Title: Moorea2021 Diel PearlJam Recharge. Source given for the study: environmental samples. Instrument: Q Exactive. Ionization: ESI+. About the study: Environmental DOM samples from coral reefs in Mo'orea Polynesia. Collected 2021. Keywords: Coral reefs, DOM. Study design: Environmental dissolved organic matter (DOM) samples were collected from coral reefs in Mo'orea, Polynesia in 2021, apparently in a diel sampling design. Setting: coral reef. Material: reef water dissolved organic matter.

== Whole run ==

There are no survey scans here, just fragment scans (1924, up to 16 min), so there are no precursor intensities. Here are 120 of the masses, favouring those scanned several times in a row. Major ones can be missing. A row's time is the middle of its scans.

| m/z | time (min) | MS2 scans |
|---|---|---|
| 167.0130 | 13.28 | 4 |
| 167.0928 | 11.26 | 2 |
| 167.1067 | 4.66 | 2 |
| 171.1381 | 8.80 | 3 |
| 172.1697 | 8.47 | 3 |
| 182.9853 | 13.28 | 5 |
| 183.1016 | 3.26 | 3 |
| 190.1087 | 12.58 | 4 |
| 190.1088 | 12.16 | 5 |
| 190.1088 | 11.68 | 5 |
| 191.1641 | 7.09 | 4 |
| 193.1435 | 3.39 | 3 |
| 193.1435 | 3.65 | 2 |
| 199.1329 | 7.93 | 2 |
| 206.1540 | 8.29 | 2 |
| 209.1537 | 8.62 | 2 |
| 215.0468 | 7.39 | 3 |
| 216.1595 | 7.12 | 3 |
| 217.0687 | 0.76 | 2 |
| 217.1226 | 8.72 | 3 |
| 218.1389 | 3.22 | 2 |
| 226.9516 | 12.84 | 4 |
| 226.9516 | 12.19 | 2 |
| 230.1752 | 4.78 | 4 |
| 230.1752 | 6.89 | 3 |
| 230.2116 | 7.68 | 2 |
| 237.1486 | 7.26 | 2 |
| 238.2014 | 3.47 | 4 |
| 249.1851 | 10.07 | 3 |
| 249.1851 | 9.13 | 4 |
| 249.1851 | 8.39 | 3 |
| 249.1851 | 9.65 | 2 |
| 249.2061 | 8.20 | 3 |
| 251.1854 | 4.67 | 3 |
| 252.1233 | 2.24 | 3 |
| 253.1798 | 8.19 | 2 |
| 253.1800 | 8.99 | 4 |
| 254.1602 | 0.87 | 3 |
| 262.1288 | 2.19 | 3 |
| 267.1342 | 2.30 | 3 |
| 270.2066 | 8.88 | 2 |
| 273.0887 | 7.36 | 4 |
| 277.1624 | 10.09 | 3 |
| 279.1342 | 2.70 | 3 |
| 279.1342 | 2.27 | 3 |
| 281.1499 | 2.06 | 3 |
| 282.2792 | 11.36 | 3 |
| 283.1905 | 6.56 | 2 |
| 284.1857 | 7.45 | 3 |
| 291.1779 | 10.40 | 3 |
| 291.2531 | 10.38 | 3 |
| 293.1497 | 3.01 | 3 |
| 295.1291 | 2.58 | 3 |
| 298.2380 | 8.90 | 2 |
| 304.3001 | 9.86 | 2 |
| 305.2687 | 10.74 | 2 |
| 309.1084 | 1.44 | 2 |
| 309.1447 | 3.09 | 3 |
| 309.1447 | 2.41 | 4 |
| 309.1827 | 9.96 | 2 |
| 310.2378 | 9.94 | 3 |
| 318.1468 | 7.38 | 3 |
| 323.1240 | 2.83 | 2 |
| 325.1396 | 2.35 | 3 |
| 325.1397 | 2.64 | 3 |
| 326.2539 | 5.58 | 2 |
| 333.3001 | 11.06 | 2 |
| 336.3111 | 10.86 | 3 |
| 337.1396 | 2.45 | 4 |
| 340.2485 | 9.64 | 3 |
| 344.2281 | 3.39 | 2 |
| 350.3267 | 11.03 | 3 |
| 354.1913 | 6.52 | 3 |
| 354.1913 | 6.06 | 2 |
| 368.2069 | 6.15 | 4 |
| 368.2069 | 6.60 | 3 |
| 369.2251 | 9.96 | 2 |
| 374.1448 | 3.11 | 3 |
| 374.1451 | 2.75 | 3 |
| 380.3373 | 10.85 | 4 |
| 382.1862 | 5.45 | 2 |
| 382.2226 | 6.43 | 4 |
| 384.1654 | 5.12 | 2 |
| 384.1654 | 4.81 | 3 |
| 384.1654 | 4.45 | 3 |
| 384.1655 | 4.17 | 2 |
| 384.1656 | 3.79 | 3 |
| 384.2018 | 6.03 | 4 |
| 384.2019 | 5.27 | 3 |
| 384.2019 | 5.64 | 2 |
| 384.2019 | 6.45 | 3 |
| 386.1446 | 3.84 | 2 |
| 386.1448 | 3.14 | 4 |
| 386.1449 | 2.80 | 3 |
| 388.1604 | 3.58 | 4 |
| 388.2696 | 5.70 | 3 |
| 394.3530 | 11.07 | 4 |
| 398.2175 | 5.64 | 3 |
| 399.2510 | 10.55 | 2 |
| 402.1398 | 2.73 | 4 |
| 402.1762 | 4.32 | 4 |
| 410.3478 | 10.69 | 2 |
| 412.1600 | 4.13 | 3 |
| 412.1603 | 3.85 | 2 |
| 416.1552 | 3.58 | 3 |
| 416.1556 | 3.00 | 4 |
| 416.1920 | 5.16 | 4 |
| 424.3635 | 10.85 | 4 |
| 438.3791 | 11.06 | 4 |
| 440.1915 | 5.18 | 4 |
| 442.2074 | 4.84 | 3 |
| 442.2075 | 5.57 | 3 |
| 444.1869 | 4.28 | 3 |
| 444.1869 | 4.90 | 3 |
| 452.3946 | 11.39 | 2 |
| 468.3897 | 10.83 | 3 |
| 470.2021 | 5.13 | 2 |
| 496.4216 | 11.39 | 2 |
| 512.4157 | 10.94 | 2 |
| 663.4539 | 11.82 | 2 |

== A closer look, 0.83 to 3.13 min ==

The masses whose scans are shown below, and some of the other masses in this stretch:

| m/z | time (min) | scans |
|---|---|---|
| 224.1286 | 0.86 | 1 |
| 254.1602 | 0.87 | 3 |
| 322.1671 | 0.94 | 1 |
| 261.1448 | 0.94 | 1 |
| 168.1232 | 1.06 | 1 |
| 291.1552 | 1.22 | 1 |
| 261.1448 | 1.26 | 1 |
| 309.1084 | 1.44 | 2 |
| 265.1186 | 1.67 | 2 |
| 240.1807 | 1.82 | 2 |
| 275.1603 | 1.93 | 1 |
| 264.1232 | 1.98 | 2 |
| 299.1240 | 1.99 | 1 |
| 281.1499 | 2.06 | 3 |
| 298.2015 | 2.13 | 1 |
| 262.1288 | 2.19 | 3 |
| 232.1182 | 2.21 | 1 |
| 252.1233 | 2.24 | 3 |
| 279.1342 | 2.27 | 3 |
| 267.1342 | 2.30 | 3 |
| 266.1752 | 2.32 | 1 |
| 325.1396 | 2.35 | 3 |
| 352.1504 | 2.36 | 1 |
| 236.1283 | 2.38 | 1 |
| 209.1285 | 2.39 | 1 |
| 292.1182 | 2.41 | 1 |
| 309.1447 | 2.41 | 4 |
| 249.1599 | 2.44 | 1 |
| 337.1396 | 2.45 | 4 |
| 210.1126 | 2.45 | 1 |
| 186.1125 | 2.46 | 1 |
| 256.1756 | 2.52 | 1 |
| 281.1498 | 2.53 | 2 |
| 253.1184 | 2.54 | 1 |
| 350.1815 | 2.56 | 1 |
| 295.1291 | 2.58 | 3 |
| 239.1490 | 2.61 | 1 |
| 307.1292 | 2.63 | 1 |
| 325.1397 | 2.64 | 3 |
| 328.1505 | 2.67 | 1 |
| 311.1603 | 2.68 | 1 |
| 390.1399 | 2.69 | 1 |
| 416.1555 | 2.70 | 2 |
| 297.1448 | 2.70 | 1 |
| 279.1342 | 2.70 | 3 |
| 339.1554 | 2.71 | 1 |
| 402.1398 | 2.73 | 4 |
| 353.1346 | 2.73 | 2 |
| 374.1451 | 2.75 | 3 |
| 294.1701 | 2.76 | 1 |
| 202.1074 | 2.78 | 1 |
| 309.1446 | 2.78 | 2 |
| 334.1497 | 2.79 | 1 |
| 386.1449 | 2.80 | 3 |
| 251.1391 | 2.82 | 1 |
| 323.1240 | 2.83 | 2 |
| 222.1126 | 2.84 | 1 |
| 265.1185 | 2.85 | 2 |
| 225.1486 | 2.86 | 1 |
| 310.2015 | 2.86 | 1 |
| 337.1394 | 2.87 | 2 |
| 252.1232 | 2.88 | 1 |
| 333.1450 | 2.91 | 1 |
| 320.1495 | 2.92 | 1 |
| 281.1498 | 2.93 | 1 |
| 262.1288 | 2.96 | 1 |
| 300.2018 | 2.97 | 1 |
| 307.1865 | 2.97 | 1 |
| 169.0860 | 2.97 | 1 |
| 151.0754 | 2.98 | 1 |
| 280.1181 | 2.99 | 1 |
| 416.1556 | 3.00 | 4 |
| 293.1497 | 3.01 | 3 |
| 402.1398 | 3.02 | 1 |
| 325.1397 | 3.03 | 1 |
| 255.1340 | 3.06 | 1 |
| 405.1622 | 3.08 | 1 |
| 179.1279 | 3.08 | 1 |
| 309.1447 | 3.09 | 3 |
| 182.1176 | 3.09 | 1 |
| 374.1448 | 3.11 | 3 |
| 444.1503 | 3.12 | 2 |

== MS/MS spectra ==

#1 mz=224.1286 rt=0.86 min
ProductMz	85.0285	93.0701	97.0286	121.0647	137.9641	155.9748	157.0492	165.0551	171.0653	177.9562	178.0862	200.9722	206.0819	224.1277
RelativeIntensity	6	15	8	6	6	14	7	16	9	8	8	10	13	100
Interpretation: Tentative composition C12H18NO3+.
Peak assignments:
  85.0285: C4H5O2+ (loss of C8H13NO)
  93.0701: C7H9+ (loss of C5H9NO3)
  97.0286: C5H5O2+ (loss of C7H13NO)
  121.0647: C8H9O+ (loss of C4H9NO2)
  165.0551: C9H9O3+ (loss of C3H9N)
  178.0862: C10H12NO2+ (loss of C2H6O)
  224.1277: C12H18NO3+ (precursor)

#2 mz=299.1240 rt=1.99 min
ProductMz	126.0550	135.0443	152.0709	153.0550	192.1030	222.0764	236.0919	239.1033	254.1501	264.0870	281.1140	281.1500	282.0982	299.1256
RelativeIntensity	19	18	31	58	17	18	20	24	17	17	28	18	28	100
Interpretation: Composition C13H19N2O6+; not identified further. Class: Carboxylic acids and derivatives.
Peak assignments:
  126.0550: C6H8NO2+ (loss of C7H11NO4)
  135.0443: C8H7O2+ (loss of C5H12N2O4)
  152.0709: C8H10NO2+ (loss of C5H9NO4)
  153.0550: C8H9O3+ (loss of C5H10N2O3)
  192.1030: C11H14NO2+ (loss of C2H5NO4)
  222.0764: C11H12NO4+ (loss of C2H7NO2)
  236.0919: C12H14NO4+ (loss of CH5NO2)
  239.1033: C11H15N2O4+ (loss of C2H4O2)
  264.0870: C13H14NO5+ (loss of H2O + NH3)
  281.1140: C13H17N2O5+ (loss of H2O)
  282.0982: C13H16NO6+ (loss of NH3)
  299.1256: C13H19N2O6+ (precursor)

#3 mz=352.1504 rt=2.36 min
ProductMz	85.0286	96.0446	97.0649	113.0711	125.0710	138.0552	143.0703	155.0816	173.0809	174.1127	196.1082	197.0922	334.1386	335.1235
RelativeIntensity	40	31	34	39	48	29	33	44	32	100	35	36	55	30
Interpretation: Composition C16H22N3O6+; not identified further.
Peak assignments:
  85.0286: C4H5O2+
  96.0446: C5H6NO+
  97.0649: C6H9O+
  113.0711: C5H9N2O+
  125.0710: C6H9N2O+
  138.0552: C7H8NO2+
  143.0703: C7H11O3+
  155.0816: C7H11N2O2+ (loss of C9H11NO4)
  173.0809: C8H13O4+ (loss of C8H9N3O2)
  174.1127: C8H16NO3+ (loss of C8H6N2O3)
  196.1082: C9H14N3O2+ (loss of C7H8O4)
  197.0922: C9H13N2O3+ (loss of C7H9NO3)
  335.1235: C16H19N2O6+ (loss of NH3)

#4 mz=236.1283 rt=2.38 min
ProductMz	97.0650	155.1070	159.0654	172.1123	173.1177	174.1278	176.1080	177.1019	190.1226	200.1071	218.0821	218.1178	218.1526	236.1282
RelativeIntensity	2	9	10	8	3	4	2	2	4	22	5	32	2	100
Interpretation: C13H18NO3+; most likely C13H17NO3 as [M+H]+. No structure assigned.
Ranked candidates for C13H17NO3 [M+H]+:
  8% Virosine B, O=C1C=C2CC3C(O)CC2(O1)C1CCCCN31
  4% O=C1C=C2CC(O)C3CC2(O1)C1CCCCN31
  88% something else
Peak assignments:
  97.0650: C6H9O+ (loss of C7H9NO2)
  155.1070: C9H15O2+ (loss of C4H3NO)
  172.1123: C12H14N+ (loss of CH2O2 + H2O)
  174.1278: C12H16N+ (loss of CH2O3)
  176.1080: C11H14NO+ (loss of C2H4O2)
  190.1226: C12H16NO+ (loss of CH2O2)
  200.1071: C13H14NO+ (loss of 2 H2O)
  218.1178: C13H16NO2+ (loss of H2O)
  236.1282: C13H18NO3+ (precursor)

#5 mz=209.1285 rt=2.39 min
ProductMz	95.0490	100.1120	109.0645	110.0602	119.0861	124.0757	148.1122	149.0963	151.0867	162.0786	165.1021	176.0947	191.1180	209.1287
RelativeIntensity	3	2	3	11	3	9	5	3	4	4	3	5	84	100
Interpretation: Composition C11H17N2O2+; not identified further.
Peak assignments:
  110.0602: C6H8NO+ (loss of C5H9NO)
  124.0757: C7H10NO+ (loss of C4H7NO)
  148.1122: C10H14N+ (loss of CH3NO2)
  149.0963: C10H13O+ (loss of CH4N2O)
  151.0867: C8H11N2O+ (loss of C3H6O)
  165.1021: C9H13N2O+ (loss of C2H4O)
  191.1180: C11H15N2O+ (loss of H2O)
  209.1287: C11H17N2O2+ (precursor)

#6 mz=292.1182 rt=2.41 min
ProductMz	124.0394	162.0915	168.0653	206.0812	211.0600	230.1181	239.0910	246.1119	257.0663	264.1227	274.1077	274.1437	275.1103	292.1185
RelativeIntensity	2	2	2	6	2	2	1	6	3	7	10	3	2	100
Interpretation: Composition C15H18NO5+; not identified further.
Peak assignments:
  124.0394: C6H6NO2+ (loss of C9H12O3)
  162.0915: C10H12NO+ (loss of C5H6O4)
  168.0653: C8H10NO3+ (loss of C7H8O2)
  206.0812: C11H12NO3+ (loss of C4H6O2)
  211.0600: C10H11O5+ (loss of C5H7N)
  230.1181: C14H16NO2+ (loss of CH2O3)
  239.0910: C12H15O5+ (loss of C3H3N)
  246.1119: C14H16NO3+ (loss of CH2O2)
  264.1227: C14H18NO4+ (loss of CO)
  274.1077: C15H16NO4+ (loss of H2O)
  292.1185: C15H18NO5+ (precursor)

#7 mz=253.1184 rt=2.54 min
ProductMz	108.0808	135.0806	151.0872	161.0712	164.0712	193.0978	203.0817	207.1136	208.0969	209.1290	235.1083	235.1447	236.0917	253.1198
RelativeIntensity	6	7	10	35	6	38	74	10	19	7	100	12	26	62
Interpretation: C12H17N2O4+; most likely C12H16N2O4 as [M+H]+. No structure assigned.
Peak assignments:
  108.0808: C7H10N+ (loss of C5H7NO4)
  135.0806: C9H11O+ (loss of C3H6N2O3)
  151.0872: C8H11N2O+ (loss of C4H6O3)
  161.0712: C9H9N2O+ (loss of C3H8O3)
  164.0712: C9H10NO2+ (loss of C3H7NO2)
  193.0978: C10H13N2O2+ (loss of C2H4O2)
  203.0817: C11H11N2O2+
  207.1136: C11H15N2O2+ (loss of CH2O2)
  208.0969: C11H14NO3+ (loss of CH3NO)
  209.1290: C11H17N2O2+ (loss of CO2)
  235.1083: C12H15N2O3+ (loss of H2O)
  236.0917: C12H14NO4+ (loss of NH3)
  253.1198: C12H17N2O4+ (precursor)

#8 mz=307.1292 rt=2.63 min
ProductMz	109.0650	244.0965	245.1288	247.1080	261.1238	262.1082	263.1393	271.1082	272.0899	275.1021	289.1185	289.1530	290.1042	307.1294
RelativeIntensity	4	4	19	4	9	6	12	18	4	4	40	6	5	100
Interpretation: Composition C15H19N2O5+; not identified further.
Peak assignments:
  109.0650: C7H9O+ (loss of C8H10N2O4)
  244.0965: C14H14NO3+ (loss of CH5NO2)
  245.1288: C14H17N2O2+ (loss of CH2O3)
  247.1080: C13H15N2O3+ (loss of C2H4O2)
  261.1238: C14H17N2O3+ (loss of CH2O2)
  262.1082: C14H16NO4+ (loss of CH3NO)
  263.1393: C14H19N2O3+ (loss of CO2)
  271.1082: C15H15N2O3+ (loss of 2 H2O)
  275.1021: C14H15N2O4+ (loss of CH4O)
  289.1185: C15H17N2O4+ (loss of H2O)
  307.1294: C15H19N2O5+ (precursor)

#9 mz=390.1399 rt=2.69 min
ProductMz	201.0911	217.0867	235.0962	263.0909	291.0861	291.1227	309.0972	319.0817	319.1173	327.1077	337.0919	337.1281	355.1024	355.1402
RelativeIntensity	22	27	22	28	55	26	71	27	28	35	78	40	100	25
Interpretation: C16H24NO10+; most likely C16H20O10 as [M+NH4]+. No structure assigned.
Peak assignments:
  201.0911: C13H13O2+
  217.0867: C13H13O3+
  235.0962: C13H15O4+ (loss of C3H9NO6)
  263.0909: C14H15O5+
  291.0861: C15H15O6+
  309.0972: C15H17O7+
  319.0817: C16H15O7+
  327.1077: C15H19O8+ (loss of CH5NO2)
  337.0919: C16H17O8+ (loss of 2 H2O + NH3)
  355.1024: C16H19O9+ (loss of H2O + NH3)

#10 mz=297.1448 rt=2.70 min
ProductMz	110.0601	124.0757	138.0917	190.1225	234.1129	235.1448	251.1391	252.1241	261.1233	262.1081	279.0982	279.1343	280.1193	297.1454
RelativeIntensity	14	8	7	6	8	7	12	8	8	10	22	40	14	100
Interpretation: Composition C14H21N2O5+; not identified further.
Peak assignments:
  110.0601: C6H8NO+ (loss of C8H13NO4)
  124.0757: C7H10NO+ (loss of C7H11NO4)
  138.0917: C8H12NO+ (loss of C6H9NO4)
  190.1225: C12H16NO+ (loss of C2H5NO4)
  234.1129: C13H16NO3+ (loss of CH5NO2)
  235.1448: C13H19N2O2+ (loss of CH2O3)
  251.1391: C13H19N2O3+ (loss of CH2O2)
  252.1241: C13H18NO4+ (loss of CH3NO)
  261.1233: C14H17N2O3+ (loss of 2 H2O)
  262.1081: C14H16NO4+ (loss of H2O + NH3)
  279.1343: C14H19N2O4+ (loss of H2O)
  297.1454: C14H21N2O5+ (precursor)

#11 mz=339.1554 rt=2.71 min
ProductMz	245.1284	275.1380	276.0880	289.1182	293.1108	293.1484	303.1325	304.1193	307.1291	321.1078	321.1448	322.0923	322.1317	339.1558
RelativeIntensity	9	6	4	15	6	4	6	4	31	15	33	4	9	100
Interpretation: Composition C16H23N2O6+; not identified further.
Ranked candidates for C16H22N2O6 [M+H]+:
  13% Pyriferine b, C=C1CCC(OC)C(=O)C1=C(O)C1(C)NC(=O)CCC(N)C(=O)O1
  87% something else
Peak assignments:
  245.1284: C14H17N2O2+ (loss of C2H6O4)
  289.1182: C15H17N2O4+
  304.1193: C16H18NO5+ (loss of H2O + NH3)
  307.1291: C15H19N2O5+ (loss of CH4O)
  321.1448: C16H21N2O5+ (loss of H2O)
  339.1558: C16H23N2O6+ (precursor)

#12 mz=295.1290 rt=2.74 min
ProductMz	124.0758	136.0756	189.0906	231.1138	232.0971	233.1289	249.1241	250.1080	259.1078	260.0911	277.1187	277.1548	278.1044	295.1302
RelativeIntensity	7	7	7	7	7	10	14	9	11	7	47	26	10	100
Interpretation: Composition C14H19N2O5+; not identified further.
Peak assignments:
  124.0758: C7H10NO+ (loss of C7H9NO4)
  136.0756: C8H10NO+ (loss of C6H9NO4)
  189.0906: C12H13O2+ (loss of C2H6N2O3)
  231.1138: C13H15N2O2+ (loss of CH2O2 + H2O)
  232.0971: C13H14NO3+ (loss of CH5NO2)
  233.1289: C13H17N2O2+ (loss of CH2O3)
  249.1241: C13H17N2O3+ (loss of CH2O2)
  250.1080: C13H16NO4+ (loss of CH3NO)
  259.1078: C14H15N2O3+ (loss of 2 H2O)
  260.0911: C14H14NO4+ (loss of H2O + NH3)
  277.1187: C14H17N2O4+ (loss of H2O)
  295.1302: C14H19N2O5+ (precursor)

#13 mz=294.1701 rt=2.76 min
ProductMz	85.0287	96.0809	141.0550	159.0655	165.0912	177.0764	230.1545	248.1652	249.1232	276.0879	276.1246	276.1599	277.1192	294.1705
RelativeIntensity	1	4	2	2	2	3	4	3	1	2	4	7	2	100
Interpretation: Composition C16H24NO4+; not identified further.
Peak assignments:
  85.0287: C4H5O2+
  96.0809: C6H10N+ (loss of C10H14O4)
  141.0550: C7H9O3+ (loss of C9H15NO)
  159.0655: C7H11O4+ (loss of C9H13N)
  165.0912: C10H13O2+ (loss of C6H11NO2)
  230.1545: C15H20NO+ (loss of CH2O2 + H2O)
  248.1652: C15H22NO2+ (loss of CH2O2)
  276.1599: C16H22NO3+ (loss of H2O)
  294.1705: C16H24NO4+ (precursor)

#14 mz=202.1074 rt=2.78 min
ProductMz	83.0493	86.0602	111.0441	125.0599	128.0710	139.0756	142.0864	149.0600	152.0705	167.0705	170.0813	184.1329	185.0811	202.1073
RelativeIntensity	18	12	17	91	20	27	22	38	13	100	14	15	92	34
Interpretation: Composition C9H16NO4+; not identified further.
Peak assignments:
  83.0493: C5H7O+ (loss of C4H9NO3)
  111.0441: C6H7O2+ (loss of C3H9NO2)
  125.0599: C7H9O2+ (loss of C2H7NO2)
  139.0756: C8H11O2+ (loss of CH5NO2)
  149.0600: C9H9O2+ (loss of 2 H2O + NH3)
  152.0705: C8H10NO2+
  167.0705: C9H11O3+ (loss of H2O + NH3)
  170.0813: C8H12NO3+ (loss of CH4O)
  185.0811: C9H13O4+ (loss of NH3)
  202.1073: C9H16NO4+ (precursor)

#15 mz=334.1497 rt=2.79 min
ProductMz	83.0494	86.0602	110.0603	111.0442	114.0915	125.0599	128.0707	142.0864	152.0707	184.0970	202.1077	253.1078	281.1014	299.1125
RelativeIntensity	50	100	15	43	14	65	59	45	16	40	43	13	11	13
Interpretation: Composition C14H24NO8+; not identified further.
Peak assignments:
  83.0494: C5H7O+
  111.0442: C6H7O2+
  125.0599: C7H9O2+
  152.0707: C8H10NO2+ (loss of C6H14O6)
  184.0970: C9H14NO3+ (loss of C5H10O5)
  202.1077: C9H16NO4+ (loss of C5H8O4)
  253.1078: C13H17O5+
  281.1014: C14H17O6+ (loss of 2 H2O + NH3)
  299.1125: C14H19O7+ (loss of H2O + NH3)

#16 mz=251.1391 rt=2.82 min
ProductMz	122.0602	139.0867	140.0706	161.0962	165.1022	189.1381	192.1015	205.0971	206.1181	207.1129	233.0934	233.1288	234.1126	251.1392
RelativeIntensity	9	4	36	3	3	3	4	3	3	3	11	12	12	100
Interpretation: C13H19N2O3+; most likely C13H18N2O3 as [M+H]+. No structure assigned.
Ranked candidates for C13H18N2O3 [M+H]+:
  13% Cladosin C (major tautomer), CC(C)=C1NC(=O)C(C(=N)C=CCC(C)O)=C1O
  87% something else
Peak assignments:
  122.0602: C7H8NO+ (loss of C6H11NO2)
  139.0867: C7H11N2O+ (loss of C6H8O2)
  140.0706: C7H10NO2+ (loss of C6H9NO)
  161.0962: C11H13O+ (loss of C2H6N2O2)
  165.1022: C9H13N2O+ (loss of C4H6O2)
  189.1381: C12H17N2+ (loss of CH2O3)
  192.1015: C11H14NO2+ (loss of C2H5NO)
  205.0971: C11H13N2O2+ (loss of C2H6O)
  206.1181: C12H16NO2+ (loss of CH3NO)
  207.1129: C11H15N2O2+ (loss of C2H4O)
  233.1288: C13H17N2O2+ (loss of H2O)
  234.1126: C13H16NO3+ (loss of NH3)
  251.1392: C13H19N2O3+ (precursor)

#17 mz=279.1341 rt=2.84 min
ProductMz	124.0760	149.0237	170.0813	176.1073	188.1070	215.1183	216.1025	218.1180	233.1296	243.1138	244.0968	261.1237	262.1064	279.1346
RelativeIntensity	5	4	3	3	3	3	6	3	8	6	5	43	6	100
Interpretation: Composition C14H19N2O4+; not identified further.
Peak assignments:
  124.0760: C7H10NO+ (loss of C7H9NO3)
  149.0237: C8H5O3+ (loss of C6H14N2O)
  170.0813: C8H12NO3+ (loss of C6H7NO)
  176.1073: C11H14NO+ (loss of C3H5NO3)
  188.1070: C12H14NO+ (loss of C2H5NO3)
  215.1183: C13H15N2O+ (loss of CH2O2 + H2O)
  216.1025: C13H14NO2+ (loss of CH5NO2)
  218.1180: C13H16NO2+ (loss of CH3NO2)
  233.1296: C13H17N2O2+ (loss of CH2O2)
  243.1138: C14H15N2O2+ (loss of 2 H2O)
  244.0968: C14H14NO3+ (loss of H2O + NH3)
  261.1237: C14H17N2O3+ (loss of H2O)
  279.1346: C14H19N2O4+ (precursor)

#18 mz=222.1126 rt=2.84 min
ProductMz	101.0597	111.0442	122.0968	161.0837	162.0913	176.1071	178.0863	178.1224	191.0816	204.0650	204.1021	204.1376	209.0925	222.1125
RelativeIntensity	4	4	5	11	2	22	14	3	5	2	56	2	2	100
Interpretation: C12H16NO3+; most likely C12H15NO3 as [M+H]+. No structure assigned.
Peak assignments:
  101.0597: C5H9O2+ (loss of C7H7NO)
  111.0442: C6H7O2+ (loss of C6H9NO)
  122.0968: C8H12N+ (loss of C4H4O3)
  161.0837: C10H11NO+•
  176.1071: C11H14NO+ (loss of CH2O2)
  178.0863: C10H12NO2+ (loss of C2H4O)
  178.1224: C11H16NO+ (loss of CO2)
  204.1021: C12H14NO2+ (loss of H2O)
  222.1125: C12H16NO3+ (precursor)

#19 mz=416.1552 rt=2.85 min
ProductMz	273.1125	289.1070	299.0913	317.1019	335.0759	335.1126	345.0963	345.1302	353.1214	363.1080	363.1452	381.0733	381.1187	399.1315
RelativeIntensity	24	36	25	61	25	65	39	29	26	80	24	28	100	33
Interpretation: C18H26NO10+; most likely C18H22O10 as [M+NH4]+. No structure assigned.
Peak assignments:
  273.1125: C16H17O4+
  289.1070: C16H17O5+
  299.0913: C17H15O5+
  317.1019: C17H17O6+
  335.0759: C16H15O8+
  335.1126: C17H19O7+
  345.0963: C18H17O7+
  363.1080: C18H19O8+ (loss of 2 H2O + NH3)
  381.1187: C18H21O9+ (loss of H2O + NH3)

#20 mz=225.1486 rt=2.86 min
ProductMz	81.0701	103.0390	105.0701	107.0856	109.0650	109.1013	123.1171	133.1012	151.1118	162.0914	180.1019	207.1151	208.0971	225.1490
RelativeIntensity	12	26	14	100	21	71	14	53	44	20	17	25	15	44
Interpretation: Composition C13H21O3+; not identified further.
Ranked candidates for C13H20O3 [M+H]+:
  23% Methyl jasmonate, CCC=CCC1C(=O)CCC1CC(=O)OC
  3% CCC(=O)OC1CC2CC(=O)C1(C)C2(C)C
  74% something else
Peak assignments:
  81.0701: C6H9+ (loss of C7H12O3)
  103.0390: C4H7O3+ (loss of C9H14)
  105.0701: C8H9+ (loss of C5H12O3)
  107.0856: C8H11+ (loss of C5H10O3)
  109.0650: C7H9O+ (loss of C6H12O2)
  109.1013: C8H13+ (loss of C5H8O3)
  123.1171: C9H15+ (loss of C4H6O3)
  133.1012: C10H13+ (loss of C3H8O3)
  151.1118: C10H15O+ (loss of C3H6O2)
  225.1490: C13H21O3+ (precursor)

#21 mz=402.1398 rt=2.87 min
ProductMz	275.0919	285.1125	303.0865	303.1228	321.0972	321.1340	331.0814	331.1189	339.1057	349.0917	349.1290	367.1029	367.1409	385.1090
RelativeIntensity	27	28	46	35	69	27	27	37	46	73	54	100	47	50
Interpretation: C17H24NO10+; most likely C17H20O10 as [M+NH4]+. No structure assigned.
Peak assignments:
  275.0919: C15H15O5+
  303.0865: C16H15O6+
  321.0972: C16H17O7+
  331.0814: C17H15O7+
  349.0917: C17H17O8+ (loss of 2 H2O + NH3)
  367.1029: C17H19O9+ (loss of H2O + NH3)

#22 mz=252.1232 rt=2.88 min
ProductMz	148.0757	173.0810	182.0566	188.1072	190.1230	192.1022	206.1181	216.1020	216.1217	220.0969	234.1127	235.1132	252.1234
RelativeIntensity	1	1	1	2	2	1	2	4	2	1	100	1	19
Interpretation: C13H18NO4+; most likely C13H17NO4 as [M+H]+. No structure assigned.
Peak assignments:
  234.1127: C13H16NO3+ (loss of H2O)
  252.1234: C13H18NO4+ (precursor)

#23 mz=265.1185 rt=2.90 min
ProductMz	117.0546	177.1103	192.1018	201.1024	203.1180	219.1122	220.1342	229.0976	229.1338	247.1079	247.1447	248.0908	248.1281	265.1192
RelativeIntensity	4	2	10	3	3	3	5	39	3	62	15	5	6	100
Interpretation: Composition C13H17N2O4+; not identified further.
Peak assignments:
  117.0546: C5H9O3+ (loss of C8H8N2O)
  192.1018: C11H14NO2+ (loss of C2H3NO2)
  201.1024: C12H13N2O+ (loss of CH2O2 + H2O)
  203.1180: C12H15N2O+ (loss of CH2O3)
  219.1122: C12H15N2O2+ (loss of CH2O2)
  229.0976: C13H13N2O2+ (loss of 2 H2O)
  247.1079: C13H15N2O3+ (loss of H2O)
  265.1192: C13H17N2O4+ (precursor)

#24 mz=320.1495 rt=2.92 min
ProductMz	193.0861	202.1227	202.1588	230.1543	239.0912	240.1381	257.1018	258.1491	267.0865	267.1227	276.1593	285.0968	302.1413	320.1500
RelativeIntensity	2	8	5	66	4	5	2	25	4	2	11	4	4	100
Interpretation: C17H22NO5+; most likely C17H21NO5 as [M+H]+. No structure assigned.
Peak assignments:
  202.1227: C13H16NO+ (loss of C4H6O4)
  202.1588: C14H20N+ (loss of C3H2O5)
  230.1543: C15H20NO+ (loss of C2H2O4)
  239.0912: C12H15O5+ (loss of C5H7N)
  240.1381: C16H18NO+ (loss of CH4O4)
  258.1491: C16H20NO2+ (loss of CH2O3)
  276.1593: C16H22NO3+ (loss of CO2)
  320.1500: C17H22NO5+ (precursor)

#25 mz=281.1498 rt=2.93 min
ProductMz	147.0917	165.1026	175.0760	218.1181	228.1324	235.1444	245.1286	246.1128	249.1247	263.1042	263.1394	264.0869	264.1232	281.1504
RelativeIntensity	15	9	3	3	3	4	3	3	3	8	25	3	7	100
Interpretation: Composition C14H21N2O4+; not identified further.
Peak assignments:
  147.0917: C9H11N2+ (loss of C5H10O4)
  165.1026: C9H13N2O+ (loss of C5H8O3)
  175.0760: C11H11O2+ (loss of C3H10N2O2)
  218.1181: C13H16NO2+ (loss of CH5NO2)
  235.1444: C13H19N2O2+ (loss of CH2O2)
  245.1286: C14H17N2O2+ (loss of 2 H2O)
  246.1128: C14H16NO3+ (loss of H2O + NH3)
  263.1394: C14H19N2O3+ (loss of H2O)
  264.1232: C14H18NO4+ (loss of NH3)
  281.1504: C14H21N2O4+ (precursor)

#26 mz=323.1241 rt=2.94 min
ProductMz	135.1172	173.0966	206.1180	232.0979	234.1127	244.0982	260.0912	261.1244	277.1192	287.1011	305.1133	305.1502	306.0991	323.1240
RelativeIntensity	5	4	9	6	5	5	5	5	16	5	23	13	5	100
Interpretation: Composition C15H19N2O6+; not identified further.
Peak assignments:
  135.1172: C10H15+ (loss of C5H4N2O6)
  173.0966: C12H13O+ (loss of C3H6N2O5)
  206.1180: C12H16NO2+ (loss of C3H3NO4)
  232.0979: C13H14NO3+ (loss of C2H5NO3)
  234.1127: C13H16NO3+ (loss of C2H3NO3)
  260.0912: C14H14NO4+ (loss of CH5NO2)
  261.1244: C14H17N2O3+ (loss of CH2O3)
  277.1192: C14H17N2O4+ (loss of CH2O2)
  305.1133: C15H17N2O5+ (loss of H2O)
  323.1240: C15H19N2O6+ (precursor)

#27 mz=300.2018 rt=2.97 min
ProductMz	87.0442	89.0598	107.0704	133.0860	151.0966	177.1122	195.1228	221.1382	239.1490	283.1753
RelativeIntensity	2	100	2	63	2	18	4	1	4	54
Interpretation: Hexaethylene glycol, OCCOCCOCCOCCOCCOCCO; C12H26O7, [M+NH4]+. No standard was run.
Ranked candidates for C12H26O7 [M+NH4]+:
  95% Hexaethylene glycol, OCCOCCOCCOCCOCCOCCO
  5% something else
Peak assignments:
  89.0598: C4H9O2+ (*CCOCCO)
  133.0860: C6H13O3+ (*CCOCCOCCO)
  195.1228: C8H19O5+ (*OCCOCCOCCOCCO)
  283.1753: C12H27O7+ (loss of NH3)

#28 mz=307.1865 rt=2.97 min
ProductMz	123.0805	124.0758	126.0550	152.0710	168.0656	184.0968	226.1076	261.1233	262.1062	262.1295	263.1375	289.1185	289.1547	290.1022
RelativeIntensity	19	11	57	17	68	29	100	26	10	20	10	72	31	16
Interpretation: Tentative composition C13H27N2O6+.
Peak assignments:
  123.0805: C8H11O+
  124.0758: C7H10NO+
  126.0550: C6H8NO2+
  152.0710: C8H10NO2+
  168.0656: C8H10NO3+
  226.1076: C11H16NO4+
  262.1295: C11H20NO6+ (loss of C2H7N)

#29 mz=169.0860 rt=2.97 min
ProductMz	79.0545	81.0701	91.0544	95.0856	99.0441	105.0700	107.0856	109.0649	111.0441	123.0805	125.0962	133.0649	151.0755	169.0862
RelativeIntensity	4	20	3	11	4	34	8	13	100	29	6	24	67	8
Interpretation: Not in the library, but it fragments like Terrein (CC=CC1=CC(=O)C(O)C1O) offset by +14.0157 = +CH2. Likely C9H12O3, observed as [M+H]+. Treat the relationship as a lead only.
Peak assignments:
  79.0545: C6H7+ (loss of C3H6O3)
  81.0701: C6H9+ (loss of C3H4O3)
  91.0544: C7H7+ (loss of C2H6O3)
  95.0856: C7H11+ (loss of C2H2O3)
  105.0700: C8H9+ (loss of CH2O2 + H2O)
  107.0856: C8H11+ (loss of CH2O3)
  109.0649: C7H9O+ (loss of C2H4O2)
  111.0441: C6H7O2+ (loss of C3H6O)
  123.0805: C8H11O+ (loss of CH2O2)
  133.0649: C9H9O+ (loss of 2 H2O)
  151.0755: C9H11O2+ (loss of H2O)
  169.0862: C9H13O3+ (precursor)

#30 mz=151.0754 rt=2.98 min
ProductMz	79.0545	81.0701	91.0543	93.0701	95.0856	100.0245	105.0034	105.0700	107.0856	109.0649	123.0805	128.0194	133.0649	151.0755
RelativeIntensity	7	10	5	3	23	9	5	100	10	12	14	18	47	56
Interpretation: Appears at about the same time as scan 29, and together they fit one molecule, C9H12O3, as [M+H]+ there and [M+H-H2O]+ here. The ion is then C9H11O2+.
Peak assignments:
  79.0545: C6H7+ (loss of C3H4O2)
  81.0701: C6H9+ (loss of C3H2O2)
  91.0543: C7H7+ (loss of C2H4O2)
  95.0856: C7H11+ (loss of C2O2)
  105.0700: C8H9+ (loss of CH2O2)
  107.0856: C8H11+ (loss of CO2)
  109.0649: C7H9O+ (loss of C2H2O)
  123.0805: C8H11O+ (loss of CO)
  133.0649: C9H9O+ (loss of H2O)
  151.0755: C9H11O2+ (precursor)

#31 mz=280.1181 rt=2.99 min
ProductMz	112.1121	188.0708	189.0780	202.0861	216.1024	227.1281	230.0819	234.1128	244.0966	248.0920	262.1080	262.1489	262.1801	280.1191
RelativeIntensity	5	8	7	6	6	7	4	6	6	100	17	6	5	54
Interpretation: Composition C14H18NO5+; not identified further.
Peak assignments:
  112.1121: C7H14N+ (loss of C7H4O5)
  188.0708: C11H10NO2+ (loss of C3H8O3)
  202.0861: C12H12NO2+ (loss of C2H6O3)
  216.1024: C13H14NO2+ (loss of CH2O2 + H2O)
  230.0819: C13H12NO3+
  234.1128: C13H16NO3+ (loss of CH2O2)
  244.0966: C14H14NO3+ (loss of 2 H2O)
  248.0920: C13H14NO4+ (loss of CH4O)
  262.1080: C14H16NO4+ (loss of H2O)
  280.1191: C14H18NO5+ (precursor)

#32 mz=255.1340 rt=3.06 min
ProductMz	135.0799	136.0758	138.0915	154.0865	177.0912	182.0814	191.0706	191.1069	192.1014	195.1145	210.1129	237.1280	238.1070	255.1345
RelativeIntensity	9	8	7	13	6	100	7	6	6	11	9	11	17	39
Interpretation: Composition C12H19N2O4+; not identified further.
Peak assignments:
  135.0799: C9H11O+ (loss of C3H8N2O3)
  136.0758: C8H10NO+ (loss of C4H9NO3)
  138.0915: C8H12NO+ (loss of C4H7NO3)
  154.0865: C8H12NO2+ (loss of C4H7NO2)
  177.0912: C11H13O2+ (loss of CH6N2O2)
  182.0814: C9H12NO3+ (loss of C3H7NO)
  191.0706: C11H11O3+
  192.1014: C11H14NO2+ (loss of CH5NO2)
  210.1129: C11H16NO3+ (loss of CH3NO)
  238.1070: C12H16NO4+ (loss of NH3)
  255.1345: C12H19N2O4+ (precursor)

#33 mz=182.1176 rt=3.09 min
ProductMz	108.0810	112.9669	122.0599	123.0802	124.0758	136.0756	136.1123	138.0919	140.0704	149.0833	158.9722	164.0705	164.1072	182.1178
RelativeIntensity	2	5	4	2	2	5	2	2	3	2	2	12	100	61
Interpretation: C10H16NO2+; most likely C10H15NO2 as [M+H]+. No structure assigned.
Peak assignments:
  122.0599: C7H8NO+ (loss of C3H8O)
  136.0756: C8H10NO+ (loss of C2H6O)
  164.1072: C10H14NO+ (loss of H2O)
  182.1178: C10H16NO2+ (precursor)

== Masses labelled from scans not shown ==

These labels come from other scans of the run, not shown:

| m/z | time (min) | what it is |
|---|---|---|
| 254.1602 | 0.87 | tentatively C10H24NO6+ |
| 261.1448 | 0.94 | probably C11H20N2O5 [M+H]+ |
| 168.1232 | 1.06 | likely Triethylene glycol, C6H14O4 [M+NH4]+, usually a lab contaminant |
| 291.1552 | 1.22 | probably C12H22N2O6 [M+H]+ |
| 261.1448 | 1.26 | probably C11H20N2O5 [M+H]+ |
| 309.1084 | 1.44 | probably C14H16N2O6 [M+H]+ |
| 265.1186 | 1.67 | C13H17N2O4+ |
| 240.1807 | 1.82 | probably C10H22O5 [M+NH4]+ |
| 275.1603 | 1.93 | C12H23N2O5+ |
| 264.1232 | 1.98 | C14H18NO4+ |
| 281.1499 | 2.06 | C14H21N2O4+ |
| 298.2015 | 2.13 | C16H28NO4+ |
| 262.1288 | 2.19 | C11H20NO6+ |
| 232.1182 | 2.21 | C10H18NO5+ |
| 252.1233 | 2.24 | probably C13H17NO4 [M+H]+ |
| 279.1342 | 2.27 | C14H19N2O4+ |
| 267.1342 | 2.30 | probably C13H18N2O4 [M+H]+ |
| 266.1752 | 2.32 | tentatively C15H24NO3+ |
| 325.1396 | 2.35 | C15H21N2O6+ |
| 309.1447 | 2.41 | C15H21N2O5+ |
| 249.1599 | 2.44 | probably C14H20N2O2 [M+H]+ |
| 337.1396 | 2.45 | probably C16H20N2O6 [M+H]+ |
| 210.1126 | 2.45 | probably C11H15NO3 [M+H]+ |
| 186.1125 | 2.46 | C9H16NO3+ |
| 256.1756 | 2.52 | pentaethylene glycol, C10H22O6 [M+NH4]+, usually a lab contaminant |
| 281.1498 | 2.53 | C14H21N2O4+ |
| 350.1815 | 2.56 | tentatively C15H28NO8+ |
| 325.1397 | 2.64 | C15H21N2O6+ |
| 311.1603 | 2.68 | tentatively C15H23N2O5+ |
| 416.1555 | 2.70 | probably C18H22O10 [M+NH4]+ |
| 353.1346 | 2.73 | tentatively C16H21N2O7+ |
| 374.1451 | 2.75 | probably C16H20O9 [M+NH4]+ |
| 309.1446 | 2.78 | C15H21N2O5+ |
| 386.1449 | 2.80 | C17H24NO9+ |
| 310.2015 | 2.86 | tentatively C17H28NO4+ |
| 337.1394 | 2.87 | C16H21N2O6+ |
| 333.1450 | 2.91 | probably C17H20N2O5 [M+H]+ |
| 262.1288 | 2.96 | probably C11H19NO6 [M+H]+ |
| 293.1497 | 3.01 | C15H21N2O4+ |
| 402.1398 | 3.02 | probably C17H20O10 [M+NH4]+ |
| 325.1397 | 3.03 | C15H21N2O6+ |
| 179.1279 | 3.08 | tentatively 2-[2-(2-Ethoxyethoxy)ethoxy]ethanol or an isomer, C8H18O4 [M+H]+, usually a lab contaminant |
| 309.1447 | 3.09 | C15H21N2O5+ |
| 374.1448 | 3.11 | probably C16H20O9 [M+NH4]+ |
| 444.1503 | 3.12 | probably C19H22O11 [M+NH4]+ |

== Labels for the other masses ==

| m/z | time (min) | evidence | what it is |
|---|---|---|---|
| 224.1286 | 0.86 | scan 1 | tentatively C12H18NO3+ |
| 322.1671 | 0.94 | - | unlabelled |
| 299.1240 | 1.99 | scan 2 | C13H19N2O6+ |
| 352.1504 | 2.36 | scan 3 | C16H22N3O6+ |
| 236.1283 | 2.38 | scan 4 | probably C13H17NO3 [M+H]+ |
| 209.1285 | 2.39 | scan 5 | C11H17N2O2+ |
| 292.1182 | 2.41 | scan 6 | C15H18NO5+ |
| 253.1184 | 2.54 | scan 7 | probably C12H16N2O4 [M+H]+ |
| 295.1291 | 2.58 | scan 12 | C14H19N2O5+ |
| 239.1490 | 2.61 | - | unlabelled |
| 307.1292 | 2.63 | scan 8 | C15H19N2O5+ |
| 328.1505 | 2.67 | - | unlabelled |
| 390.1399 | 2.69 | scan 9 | probably C16H20O10 [M+NH4]+ |
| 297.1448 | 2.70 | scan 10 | C14H21N2O5+ |
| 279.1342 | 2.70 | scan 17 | C14H19N2O4+ |
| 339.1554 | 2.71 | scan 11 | C16H23N2O6+ |
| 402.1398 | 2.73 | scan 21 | probably C17H20O10 [M+NH4]+ |
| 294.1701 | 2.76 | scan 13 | C16H24NO4+ |
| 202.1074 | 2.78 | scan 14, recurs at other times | C9H16NO4+ (perhaps background, or a peak's tail) |
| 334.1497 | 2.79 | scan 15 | C14H24NO8+ |
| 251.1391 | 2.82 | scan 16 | probably C13H18N2O3 [M+H]+ |
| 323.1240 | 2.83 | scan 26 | C15H19N2O6+ |
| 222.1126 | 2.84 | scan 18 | probably C12H15NO3 [M+H]+ |
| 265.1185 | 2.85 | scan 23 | C13H17N2O4+ |
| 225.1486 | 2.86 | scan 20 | C13H21O3+ |
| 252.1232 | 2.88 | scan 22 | probably C13H17NO4 [M+H]+ |
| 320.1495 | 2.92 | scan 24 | probably C17H21NO5 [M+H]+ |
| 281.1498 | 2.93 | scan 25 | C14H21N2O4+ |
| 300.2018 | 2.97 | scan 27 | Hexaethylene glycol, C12H26O7 [M+NH4]+, usually a lab contaminant |
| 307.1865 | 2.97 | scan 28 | tentatively C13H27N2O6+ |
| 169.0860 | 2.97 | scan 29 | probably C9H12O3 [M+H]+ |
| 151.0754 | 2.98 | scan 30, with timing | probably [M+H-H2O]+ of the molecule that gives 169.0860 (C9H12O3) |
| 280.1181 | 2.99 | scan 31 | C14H18NO5+ |
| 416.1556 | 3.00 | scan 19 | probably C18H22O10 [M+NH4]+ |
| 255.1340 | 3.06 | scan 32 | C12H19N2O4+ |
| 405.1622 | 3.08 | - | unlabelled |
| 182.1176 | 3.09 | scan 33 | probably C10H15NO2 [M+H]+ |

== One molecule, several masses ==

- At 2.97 min, 2 masses probably come from one molecule, C9H12O3: 169.0860 [M+H]+ and 151.0754 [M+H-H2O]+.